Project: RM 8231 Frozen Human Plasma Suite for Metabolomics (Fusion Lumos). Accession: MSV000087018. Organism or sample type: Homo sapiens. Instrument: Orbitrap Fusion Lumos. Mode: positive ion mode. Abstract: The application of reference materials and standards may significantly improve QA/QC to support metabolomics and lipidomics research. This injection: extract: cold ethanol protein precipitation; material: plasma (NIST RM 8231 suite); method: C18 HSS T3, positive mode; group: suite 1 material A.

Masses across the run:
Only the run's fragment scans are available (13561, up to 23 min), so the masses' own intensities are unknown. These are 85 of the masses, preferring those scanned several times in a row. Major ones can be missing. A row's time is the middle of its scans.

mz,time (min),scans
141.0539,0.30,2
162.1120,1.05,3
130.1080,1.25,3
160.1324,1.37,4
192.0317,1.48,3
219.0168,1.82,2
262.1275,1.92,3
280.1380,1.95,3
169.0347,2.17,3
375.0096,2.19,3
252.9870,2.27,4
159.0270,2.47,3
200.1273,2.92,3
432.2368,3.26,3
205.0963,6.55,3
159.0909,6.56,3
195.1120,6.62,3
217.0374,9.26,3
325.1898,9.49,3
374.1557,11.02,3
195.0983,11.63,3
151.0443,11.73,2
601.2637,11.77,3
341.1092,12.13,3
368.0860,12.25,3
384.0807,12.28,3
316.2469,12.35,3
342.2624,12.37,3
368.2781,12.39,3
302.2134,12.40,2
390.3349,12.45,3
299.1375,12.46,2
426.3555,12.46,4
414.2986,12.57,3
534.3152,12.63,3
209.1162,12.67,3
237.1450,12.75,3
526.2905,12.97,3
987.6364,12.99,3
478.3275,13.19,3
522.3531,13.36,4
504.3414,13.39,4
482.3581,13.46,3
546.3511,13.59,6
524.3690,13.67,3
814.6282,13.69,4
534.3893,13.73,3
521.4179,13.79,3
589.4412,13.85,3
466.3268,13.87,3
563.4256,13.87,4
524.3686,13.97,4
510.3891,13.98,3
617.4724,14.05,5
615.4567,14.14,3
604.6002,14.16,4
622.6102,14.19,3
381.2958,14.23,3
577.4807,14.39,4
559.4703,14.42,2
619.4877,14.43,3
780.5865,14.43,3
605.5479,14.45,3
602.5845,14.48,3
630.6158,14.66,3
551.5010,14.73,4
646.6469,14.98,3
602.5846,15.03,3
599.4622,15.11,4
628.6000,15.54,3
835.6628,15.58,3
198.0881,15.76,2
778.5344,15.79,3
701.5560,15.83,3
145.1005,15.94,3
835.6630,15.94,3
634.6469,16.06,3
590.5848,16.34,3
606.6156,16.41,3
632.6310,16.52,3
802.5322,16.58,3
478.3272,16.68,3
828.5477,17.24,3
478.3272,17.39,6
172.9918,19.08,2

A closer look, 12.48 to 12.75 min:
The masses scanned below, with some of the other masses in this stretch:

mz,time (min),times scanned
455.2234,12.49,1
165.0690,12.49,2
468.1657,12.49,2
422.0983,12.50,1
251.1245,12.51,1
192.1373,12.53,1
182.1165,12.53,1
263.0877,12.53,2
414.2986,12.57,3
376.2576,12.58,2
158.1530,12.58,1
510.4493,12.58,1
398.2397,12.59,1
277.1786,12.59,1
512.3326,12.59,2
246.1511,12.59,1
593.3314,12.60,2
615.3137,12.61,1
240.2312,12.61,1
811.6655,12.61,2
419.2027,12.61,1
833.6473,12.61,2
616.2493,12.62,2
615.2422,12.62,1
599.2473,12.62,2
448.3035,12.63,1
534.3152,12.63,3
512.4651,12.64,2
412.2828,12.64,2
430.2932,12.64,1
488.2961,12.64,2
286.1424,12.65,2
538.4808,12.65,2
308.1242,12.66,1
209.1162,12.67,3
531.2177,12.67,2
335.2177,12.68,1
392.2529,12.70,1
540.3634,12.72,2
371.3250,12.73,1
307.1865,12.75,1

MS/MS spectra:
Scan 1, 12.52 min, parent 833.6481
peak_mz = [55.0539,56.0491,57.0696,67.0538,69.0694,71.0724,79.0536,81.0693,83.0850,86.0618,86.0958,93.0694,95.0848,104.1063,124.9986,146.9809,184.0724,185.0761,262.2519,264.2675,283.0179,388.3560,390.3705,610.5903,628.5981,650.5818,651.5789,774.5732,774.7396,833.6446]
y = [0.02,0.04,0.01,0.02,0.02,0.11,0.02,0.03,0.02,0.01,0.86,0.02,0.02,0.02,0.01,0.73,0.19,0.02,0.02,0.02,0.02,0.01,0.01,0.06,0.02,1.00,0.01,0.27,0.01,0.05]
C47H91N2NaO6P+; most likely C47H91N2O6P as [M+Na]+. No structure assigned.
Peaks: 833.6446 = C47H91N2NaO6P+ precursor; 774.5732 = C44H82NNaO6P+ (C3H9N lost); 146.9809 = C2H5NaO4P+; 86.0958 = C5H12N+; 56.0491 = C3H6N+

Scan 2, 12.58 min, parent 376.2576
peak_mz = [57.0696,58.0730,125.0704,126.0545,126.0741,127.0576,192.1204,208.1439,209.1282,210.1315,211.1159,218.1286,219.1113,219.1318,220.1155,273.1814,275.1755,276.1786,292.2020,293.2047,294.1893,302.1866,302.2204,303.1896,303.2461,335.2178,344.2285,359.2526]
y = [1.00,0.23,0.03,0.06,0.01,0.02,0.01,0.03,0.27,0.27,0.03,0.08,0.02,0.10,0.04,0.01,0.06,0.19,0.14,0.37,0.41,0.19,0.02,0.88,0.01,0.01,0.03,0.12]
Tentatively CC(C)(C)C(=O)Nc1cc(NC(=O)C(C)(C)C)cc(NC(=O)C(C)(C)C)c1 (C21H33N3O3, [M+H]+). Much of the strong signal is not assigned to this ion.

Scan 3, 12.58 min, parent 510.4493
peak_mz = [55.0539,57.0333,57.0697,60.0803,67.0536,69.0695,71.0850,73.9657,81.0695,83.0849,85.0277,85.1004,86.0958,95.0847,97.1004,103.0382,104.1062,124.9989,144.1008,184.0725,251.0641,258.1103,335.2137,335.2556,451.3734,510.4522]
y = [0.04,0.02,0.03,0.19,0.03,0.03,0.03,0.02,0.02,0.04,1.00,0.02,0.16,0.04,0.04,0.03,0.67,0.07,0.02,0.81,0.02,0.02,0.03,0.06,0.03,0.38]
[M+H]+ of CAR 24:1, C31H59NO4 (rule-based lipid annotation).
Peaks: 510.4522 = C31H60NO4+ precursor; 104.1062 = C5H14NO+; 97.1004 = C7H13+; 95.0847 = C7H11+; 86.0958 = C5H12N+; 85.0277 = C4H5O2+; 60.0803 = C3H10N+

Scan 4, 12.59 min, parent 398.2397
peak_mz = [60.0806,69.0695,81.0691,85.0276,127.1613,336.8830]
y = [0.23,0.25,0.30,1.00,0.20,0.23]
Elutes with scan 2, and the two masses fit one molecule, C21H33N3O3, as [M+H]+ there and [M+Na]+ here. So this ion is probably C21H33N3NaO3+.
Peaks: 85.0276 = C4H5O2+; 81.0691 = C6H9+; 69.0695 = C5H9+; 60.0806 = C3H10N+

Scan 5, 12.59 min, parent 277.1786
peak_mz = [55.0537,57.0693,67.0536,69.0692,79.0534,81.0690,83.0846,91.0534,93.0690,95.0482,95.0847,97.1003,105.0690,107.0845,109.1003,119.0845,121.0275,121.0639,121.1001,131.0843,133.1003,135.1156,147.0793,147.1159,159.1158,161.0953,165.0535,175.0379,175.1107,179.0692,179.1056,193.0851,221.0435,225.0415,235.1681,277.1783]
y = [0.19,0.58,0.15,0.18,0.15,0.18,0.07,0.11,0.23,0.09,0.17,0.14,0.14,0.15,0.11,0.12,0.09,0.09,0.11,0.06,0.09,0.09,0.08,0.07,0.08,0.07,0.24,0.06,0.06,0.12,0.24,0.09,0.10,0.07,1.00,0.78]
Composition C17H25O3+; not identified further.
Peaks: 277.1783 = C17H25O3+ precursor; 235.1681 = C15H23O2+ (C2H2O lost); 193.0851 = C11H13O3+ (C6H12 lost); 179.1056 = C11H15O2+ (C6H10O lost); 179.0692 = C10H11O3+ (C7H14 lost); 175.1107 = C12H15O+; 165.0535 = C9H9O3+; 161.0953 = C11H13O+; 159.1158 = C12H15+; 147.1159 = C11H15+; 147.0793 = C10H11O+; 135.1156 = C10H15+; 133.1003 = C10H13+; 131.0843 = C10H11+; 121.1001 = C9H13+; 121.0639 = C8H9O+; 121.0275 = C7H5O2+; 119.0845 = C9H11+; 109.1003 = C8H13+; 107.0845 = C8H11+; 105.0690 = C8H9+; 97.1003 = C7H13+; 95.0847 = C7H11+; 95.0482 = C6H7O+; 93.0690 = C7H9+; 91.0534 = C7H7+; 83.0846 = C6H11+; 81.0690 = C6H9+; 79.0534 = C6H7+; 69.0692 = C5H9+; 67.0536 = C5H7+; 57.0693 = C4H9+; 55.0537 = C4H7+

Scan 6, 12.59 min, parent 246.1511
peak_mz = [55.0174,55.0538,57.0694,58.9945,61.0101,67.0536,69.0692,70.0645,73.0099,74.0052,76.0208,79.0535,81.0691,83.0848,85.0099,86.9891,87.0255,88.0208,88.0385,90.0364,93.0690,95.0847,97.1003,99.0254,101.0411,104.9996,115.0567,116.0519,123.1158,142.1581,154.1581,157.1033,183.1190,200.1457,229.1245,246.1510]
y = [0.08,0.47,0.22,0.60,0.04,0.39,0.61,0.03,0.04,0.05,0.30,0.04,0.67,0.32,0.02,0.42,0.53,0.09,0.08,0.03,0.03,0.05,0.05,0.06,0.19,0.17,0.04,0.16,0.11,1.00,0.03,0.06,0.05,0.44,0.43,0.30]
Composition C12H24NO2S+; not identified further. Likely class: Carboxylic acids and derivatives.
Peaks: 246.1510 = C12H24NO2S+ precursor; 229.1245 = C12H21O2S+ (NH3 lost); 200.1457 = C11H22NS+ (CH2O2 lost); 183.1190 = C11H19S+ (CH5NO2 lost); 157.1033 = C9H17S+ (C3H7NO2 lost); 142.1581 = C9H20N+; 123.1158 = C9H15+; 116.0519 = C5H10NS+; 104.9996 = C3H5O2S+; 101.0411 = C5H9S+; 99.0254 = C5H7S+; 97.1003 = C7H13+; 95.0847 = C7H11+; 88.0385 = C3H6NO2+; 88.0208 = C3H6NS+; 87.0255 = C4H7S+; 86.9891 = C3H3OS+; 83.0848 = C6H11+; 81.0691 = C6H9+; 79.0535 = C6H7+; 76.0208 = C2H6NS+; 74.0052 = C2H4NS+; 73.0099 = C3H5S+; 69.0692 = C5H9+; 67.0536 = C5H7+; 61.0101 = C2H5S+; 58.9945 = C2H3S+; 57.0694 = C4H9+; 55.0538 = C4H7+; 55.0174 = C3H3O+

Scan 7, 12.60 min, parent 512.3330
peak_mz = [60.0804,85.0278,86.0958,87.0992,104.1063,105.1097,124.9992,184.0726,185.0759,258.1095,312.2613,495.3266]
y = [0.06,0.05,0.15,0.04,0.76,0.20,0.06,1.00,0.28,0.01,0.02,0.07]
A weak lead: LPC 16:0;O, C24H50NO8P, [M+H]+.
Peaks: 184.0726 = C5H15NO4P+; 124.9992 = C2H6O4P+; 104.1063 = C5H14NO+; 86.0958 = C5H12N+; 85.0278 = C4H5O2+; 60.0804 = C3H10N+

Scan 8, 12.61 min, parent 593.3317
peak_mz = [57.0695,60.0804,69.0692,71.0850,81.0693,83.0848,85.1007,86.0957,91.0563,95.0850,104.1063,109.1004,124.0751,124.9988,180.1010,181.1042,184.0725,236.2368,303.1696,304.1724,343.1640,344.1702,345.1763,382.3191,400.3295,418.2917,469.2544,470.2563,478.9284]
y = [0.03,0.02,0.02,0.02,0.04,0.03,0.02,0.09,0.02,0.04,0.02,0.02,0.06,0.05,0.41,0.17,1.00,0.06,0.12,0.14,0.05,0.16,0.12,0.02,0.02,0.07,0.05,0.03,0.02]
Low-mass fragments fit 124.0751 C7H10NO+, 86.0957 C5H12N+. No confident formula. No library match.

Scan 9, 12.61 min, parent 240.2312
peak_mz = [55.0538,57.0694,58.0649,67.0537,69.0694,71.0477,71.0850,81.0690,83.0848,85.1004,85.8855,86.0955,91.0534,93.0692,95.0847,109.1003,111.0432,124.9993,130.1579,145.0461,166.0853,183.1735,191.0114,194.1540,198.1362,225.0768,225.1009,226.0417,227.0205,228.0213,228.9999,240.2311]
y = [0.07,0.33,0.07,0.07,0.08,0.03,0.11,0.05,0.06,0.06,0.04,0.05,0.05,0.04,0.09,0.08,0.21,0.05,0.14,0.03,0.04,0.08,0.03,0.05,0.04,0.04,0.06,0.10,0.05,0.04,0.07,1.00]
Composition C15H30NO+; not identified further.
Peaks: 240.2311 = C15H30NO+ precursor; 183.1735 = C12H23O+ (C3H7N lost); 130.1579 = C8H20N+; 109.1003 = C8H13+; 95.0847 = C7H11+; 93.0692 = C7H9+; 91.0534 = C7H7+; 86.0955 = C5H12N+; 85.1004 = C6H13+; 83.0848 = C6H11+; 81.0690 = C6H9+; 71.0850 = C5H11+; 71.0477 = C4H7O+; 69.0694 = C5H9+; 67.0537 = C5H7+; 58.0649 = C3H8N+; 57.0694 = C4H9+; 55.0538 = C4H7+

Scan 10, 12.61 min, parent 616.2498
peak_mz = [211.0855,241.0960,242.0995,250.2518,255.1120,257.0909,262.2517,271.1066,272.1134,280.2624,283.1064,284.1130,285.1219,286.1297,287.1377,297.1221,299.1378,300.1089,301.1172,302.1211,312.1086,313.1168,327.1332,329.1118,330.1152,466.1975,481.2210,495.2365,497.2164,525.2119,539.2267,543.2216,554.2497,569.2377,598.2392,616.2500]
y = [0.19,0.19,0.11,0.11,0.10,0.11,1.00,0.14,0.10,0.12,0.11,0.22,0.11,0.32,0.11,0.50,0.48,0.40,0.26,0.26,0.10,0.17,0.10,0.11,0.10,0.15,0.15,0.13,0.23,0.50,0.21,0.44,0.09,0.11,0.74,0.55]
No confident formula. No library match.

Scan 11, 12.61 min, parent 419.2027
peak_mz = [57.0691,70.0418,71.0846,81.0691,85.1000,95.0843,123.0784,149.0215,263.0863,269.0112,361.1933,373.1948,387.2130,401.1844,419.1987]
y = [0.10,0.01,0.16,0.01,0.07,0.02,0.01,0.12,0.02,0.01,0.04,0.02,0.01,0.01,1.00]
Tentative composition C21H32NaO7+.
Peaks: 419.1987 = C21H32NaO7+ precursor; 373.1948 = C20H30NaO5+ (CH2O2 lost); 263.0863 = C12H16NaO5+; 149.0215 = C8H5O3+; 95.0843 = C7H11+; 85.1000 = C6H13+; 81.0691 = C6H9+; 71.0846 = C5H11+; 57.0691 = C4H9+

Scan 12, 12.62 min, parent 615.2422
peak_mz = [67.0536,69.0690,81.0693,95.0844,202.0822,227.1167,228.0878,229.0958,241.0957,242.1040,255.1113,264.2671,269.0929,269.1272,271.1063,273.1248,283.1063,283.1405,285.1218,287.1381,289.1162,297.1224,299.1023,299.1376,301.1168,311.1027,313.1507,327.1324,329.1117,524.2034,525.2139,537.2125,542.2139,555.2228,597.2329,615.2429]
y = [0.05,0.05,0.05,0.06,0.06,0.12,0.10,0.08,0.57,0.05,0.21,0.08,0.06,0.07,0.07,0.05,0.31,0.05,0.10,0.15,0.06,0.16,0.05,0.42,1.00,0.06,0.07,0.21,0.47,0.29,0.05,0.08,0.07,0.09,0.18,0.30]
C33H35N4O8+; most likely C33H34N4O8 as [M+H]+. No structure assigned. Likely class: Tetrapyrroles and derivatives.
Peaks: 615.2429 = C33H35N4O8+ precursor; 542.2139 = C32H32NO7+ (CH3N3O lost); 524.2034 = C32H30NO6+ (CH5N3O2 lost); 329.1117 = C17H17N2O5+; 327.1324 = C18H19N2O4+; 301.1168 = C16H17N2O4+; 299.1376 = C17H19N2O3+; 289.1162 = C15H17N2O4+; 285.1218 = C16H17N2O3+; 283.1063 = C16H15N2O3+; 273.1248 = C20H17O+; 271.1063 = C15H15N2O3+; 269.1272 = C16H17N2O2+; 255.1113 = C15H15N2O2+; 241.0957 = C14H13N2O2+; 229.0958 = C13H13N2O2+; 227.1167 = C14H15N2O+; 95.0844 = C7H11+; 81.0693 = C6H9+; 69.0690 = C5H9+; 67.0536 = C5H7+

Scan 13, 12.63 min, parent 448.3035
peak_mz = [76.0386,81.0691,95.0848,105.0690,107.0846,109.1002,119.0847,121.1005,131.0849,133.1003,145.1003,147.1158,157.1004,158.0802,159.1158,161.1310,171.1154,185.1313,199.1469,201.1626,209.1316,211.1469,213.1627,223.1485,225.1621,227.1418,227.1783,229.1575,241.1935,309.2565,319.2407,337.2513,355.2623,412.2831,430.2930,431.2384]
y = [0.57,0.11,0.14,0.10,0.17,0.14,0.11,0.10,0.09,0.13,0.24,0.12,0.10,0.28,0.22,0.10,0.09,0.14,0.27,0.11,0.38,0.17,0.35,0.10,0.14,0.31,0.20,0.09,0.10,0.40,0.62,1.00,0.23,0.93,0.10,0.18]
Neutral formula C26H43NO6 ([M+H-H2O]+); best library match glycocholic acid, SMILES C1(C(C)CCC(=O)NCC(=O)O)CCC2C3C(O)CC4CC(O)CCC4(C)C3CC(O)C12C.
Peaks: 430.2930 = C26H40NO4+ (H2O lost); 337.2513 = C24H33O+; 319.2407 = C24H31+; 309.2565 = C23H33+; 241.1935 = C18H25+; 229.1575 = C16H21O+; 227.1783 = C17H23+; 227.1418 = C16H19O+; 225.1621 = C17H21+; 213.1627 = C16H21+; 211.1469 = C16H19+; 209.1316 = C16H17+; 201.1626 = C15H21+; 199.1469 = C15H19+; 185.1313 = C14H17+; 171.1154 = C13H15+; 161.1310 = C12H17+; 159.1158 = C12H15+; 158.0802 = C7H12NO3+ (*C(C)CCC(=O)NCC(=O)O); 157.1004 = C12H13+; 147.1158 = C11H15+; 145.1003 = C11H13+; 133.1003 = C10H13+; 131.0849 = C10H11+; 121.1005 = C9H13+; 119.0847 = C9H11+; 109.1002 = C8H13+; 107.0846 = C8H11+; 105.0690 = C8H9+; 95.0848 = C7H11+; 81.0691 = C6H9+; 76.0386 = C2H6NO2+

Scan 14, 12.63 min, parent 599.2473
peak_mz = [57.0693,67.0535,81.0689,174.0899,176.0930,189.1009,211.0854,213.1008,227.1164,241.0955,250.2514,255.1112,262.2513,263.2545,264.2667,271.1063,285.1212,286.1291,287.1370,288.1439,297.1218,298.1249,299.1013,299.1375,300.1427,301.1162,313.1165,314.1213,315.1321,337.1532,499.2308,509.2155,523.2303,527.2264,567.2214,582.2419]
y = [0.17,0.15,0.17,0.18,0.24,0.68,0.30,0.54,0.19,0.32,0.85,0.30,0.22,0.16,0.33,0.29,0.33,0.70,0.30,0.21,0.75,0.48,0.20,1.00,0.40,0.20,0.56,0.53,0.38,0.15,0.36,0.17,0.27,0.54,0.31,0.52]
Tentative composition C33H35N4O7+. Likely class: Tetrapyrroles and derivatives.
Peaks: 582.2419 = C33H34N4O6+•; 567.2214 = C32H31N4O6+ (CH4O lost); 523.2303 = C31H31N4O4+ (C2H4O3 lost); 509.2155 = C30H29N4O4+ (C3H6O3 lost); 499.2308 = C29H31N4O4+; 337.1532 = C20H21N2O3+; 315.1321 = C17H19N2O4+; 314.1213 = C14H20NO7+; 313.1165 = C17H17N2O4+; 301.1162 = C16H17N2O4+; 299.1375 = C17H19N2O3+; 299.1013 = C16H15N2O4+; 298.1249 = C12H18N4O5+•; 297.1218 = C17H17N2O3+; 288.1439 = C16H20N2O3+•; 287.1370 = C16H19N2O3+; 286.1291 = C16H18N2O3+•; 285.1212 = C16H17N2O3+; 271.1063 = C15H15N2O3+; 255.1112 = C15H15N2O2+; 241.0955 = C14H13N2O2+; 227.1164 = C14H15N2O+; 213.1008 = C13H13N2O+; 211.0854 = C13H11N2O+; 189.1009 = C11H13N2O+; 176.0930 = C10H12N2O+•; 174.0899 = C11H12NO+; 81.0689 = C6H9+; 67.0535 = C5H7+; 57.0693 = C4H9+

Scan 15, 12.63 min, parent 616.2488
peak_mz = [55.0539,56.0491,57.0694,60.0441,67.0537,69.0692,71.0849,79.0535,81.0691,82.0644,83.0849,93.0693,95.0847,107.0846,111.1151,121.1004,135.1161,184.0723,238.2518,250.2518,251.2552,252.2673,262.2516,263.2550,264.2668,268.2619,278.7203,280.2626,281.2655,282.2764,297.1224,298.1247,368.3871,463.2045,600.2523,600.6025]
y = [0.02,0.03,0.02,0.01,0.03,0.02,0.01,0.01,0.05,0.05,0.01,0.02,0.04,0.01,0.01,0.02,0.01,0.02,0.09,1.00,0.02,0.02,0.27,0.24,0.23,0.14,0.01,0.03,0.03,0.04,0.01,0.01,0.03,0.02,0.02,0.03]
Tentative formulas, best first: C33H39NNaO9+ 0.21. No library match.

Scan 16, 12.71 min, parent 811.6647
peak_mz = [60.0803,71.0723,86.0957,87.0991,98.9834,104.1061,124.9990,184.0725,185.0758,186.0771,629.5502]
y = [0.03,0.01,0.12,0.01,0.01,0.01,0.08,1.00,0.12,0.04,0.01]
Comes out with scan 1, and the two masses fit one molecule, C47H91N2O6P, as [M+Na]+ there and [M+H]+ here. SM 42:3;O2, C47H91N2O6P, [M+H]+; sphingomyelin by its class-specific fragments.
Peaks: 184.0725 = C5H15NO4P+; 124.9990 = C2H6O4P+; 86.0957 = C5H12N+

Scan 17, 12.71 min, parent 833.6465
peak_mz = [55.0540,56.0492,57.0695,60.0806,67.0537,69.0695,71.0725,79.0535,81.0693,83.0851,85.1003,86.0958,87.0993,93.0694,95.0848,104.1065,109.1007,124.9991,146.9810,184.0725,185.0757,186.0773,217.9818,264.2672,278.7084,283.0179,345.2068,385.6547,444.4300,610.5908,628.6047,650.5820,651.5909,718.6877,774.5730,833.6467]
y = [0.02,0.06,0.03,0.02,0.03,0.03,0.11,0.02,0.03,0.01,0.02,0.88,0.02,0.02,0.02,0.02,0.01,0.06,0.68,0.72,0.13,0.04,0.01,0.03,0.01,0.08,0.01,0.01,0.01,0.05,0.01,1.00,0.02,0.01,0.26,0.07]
Elutes with scan 16, and the two masses fit one molecule, C47H91N2O6P, as [M+H]+ there and [M+Na]+ here. That would make the ion C47H91N2NaO6P+.
Peaks: 833.6467 = C47H91N2NaO6P+ precursor; 774.5730 = C44H82NNaO6P+ (C3H9N lost); 146.9810 = C2H5NaO4P+; 86.0958 = C5H12N+; 56.0492 = C3H6N+

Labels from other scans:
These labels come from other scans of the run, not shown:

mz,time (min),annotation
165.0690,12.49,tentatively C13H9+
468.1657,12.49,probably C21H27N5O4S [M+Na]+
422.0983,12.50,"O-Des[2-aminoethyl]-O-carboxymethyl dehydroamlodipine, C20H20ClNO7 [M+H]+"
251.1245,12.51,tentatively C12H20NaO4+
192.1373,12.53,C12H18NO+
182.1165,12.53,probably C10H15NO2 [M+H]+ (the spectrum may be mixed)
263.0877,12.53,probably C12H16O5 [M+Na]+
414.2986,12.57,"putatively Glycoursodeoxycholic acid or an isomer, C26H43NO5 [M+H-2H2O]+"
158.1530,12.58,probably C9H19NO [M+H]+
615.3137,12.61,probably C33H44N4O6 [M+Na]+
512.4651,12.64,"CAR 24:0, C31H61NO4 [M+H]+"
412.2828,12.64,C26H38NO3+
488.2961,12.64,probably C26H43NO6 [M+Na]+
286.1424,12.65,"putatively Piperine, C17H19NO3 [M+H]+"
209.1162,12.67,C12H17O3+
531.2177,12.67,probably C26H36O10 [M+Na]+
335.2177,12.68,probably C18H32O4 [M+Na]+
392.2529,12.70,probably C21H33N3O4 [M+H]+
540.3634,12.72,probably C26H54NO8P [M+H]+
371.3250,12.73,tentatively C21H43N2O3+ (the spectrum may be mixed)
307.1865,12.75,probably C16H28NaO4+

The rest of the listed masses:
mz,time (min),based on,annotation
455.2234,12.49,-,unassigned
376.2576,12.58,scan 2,"tentatively CC(C)(C)C(=O)Nc1cc(NC(=O)C(C)(C)C)cc(NC(=O)C(C)(C)C)c1, C21H33N3O3 [M+H]+ (the spectrum may be mixed), usually a lab contaminant"
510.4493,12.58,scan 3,"CAR 24:1, C31H59NO4 [M+H]+"
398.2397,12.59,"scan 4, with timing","probably [M+Na]+ of the molecule that gives 376.2576 (C21H33N3O3), usually a lab contaminant"
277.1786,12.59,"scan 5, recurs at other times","C17H25O3+ (perhaps background, or a peak's tail)"
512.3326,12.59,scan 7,"tentatively LPC 16:0;O, C24H50NO8P [M+H]+"
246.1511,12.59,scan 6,C12H24NO2S+
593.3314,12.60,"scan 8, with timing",probably [M+H]+ of the molecule that gives 615.3137 (C33H44N4O6)
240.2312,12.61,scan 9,C15H30NO+
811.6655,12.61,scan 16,"SM 42:3;O2, C47H91N2O6P [M+H]+"
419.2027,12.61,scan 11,tentatively C21H32NaO7+
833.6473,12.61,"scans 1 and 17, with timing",probably [M+Na]+ of the molecule that gives 811.6655 (SM 42:3;O2)
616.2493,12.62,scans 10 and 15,unassigned
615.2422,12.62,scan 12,probably C33H34N4O8 [M+H]+
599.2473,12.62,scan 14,tentatively C33H35N4O7+
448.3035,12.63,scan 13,"putatively glycocholic acid, C26H43NO6 [M+H-H2O]+"
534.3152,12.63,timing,probably [M+Na]+ of the molecule that gives 512.3326 (tentatively LPC 16:0;O)
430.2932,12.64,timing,probably [M+H-2H2O]+ of the molecule that gives 448.3035 (putatively glycocholic acid)
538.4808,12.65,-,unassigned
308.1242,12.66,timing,probably [M+Na]+ of the molecule that gives 286.1424 (putatively Piperine)

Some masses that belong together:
- At 12.58 min, 2 masses probably come from one molecule, tentatively CC(C)(C)C(=O)Nc1cc(NC(=O)C(C)(C)C)cc(NC(=O)C(C)(C)C)c1 (C21H33N3O3), usually a lab contaminant: 376.2576 [M+H]+ and 398.2397 [M+Na]+.
- At 12.59 min, 2 masses probably come from one molecule, tentatively LPC 16:0;O (C24H50NO8P): 512.3326 [M+H]+ and 534.3152 [M+Na]+.
- At 12.61 min, 2 masses probably come from one molecule, C33H44N4O6: 615.3137 [M+Na]+ and 593.3314 [M+H]+.
- At 12.61 min, 2 masses probably come from one molecule, SM 42:3;O2 (C47H91N2O6P): 811.6655 [M+H]+ and 833.6473 [M+Na]+.
- At 12.63 min, 2 masses probably come from one molecule, putatively glycocholic acid (C26H43NO6): 448.3035 [M+H-H2O]+ and 430.2932 [M+H-2H2O]+.
- At 12.65 min, 2 masses probably come from one molecule, putatively Piperine (C17H19NO3): 286.1424 [M+H]+ and 308.1242 [M+Na]+.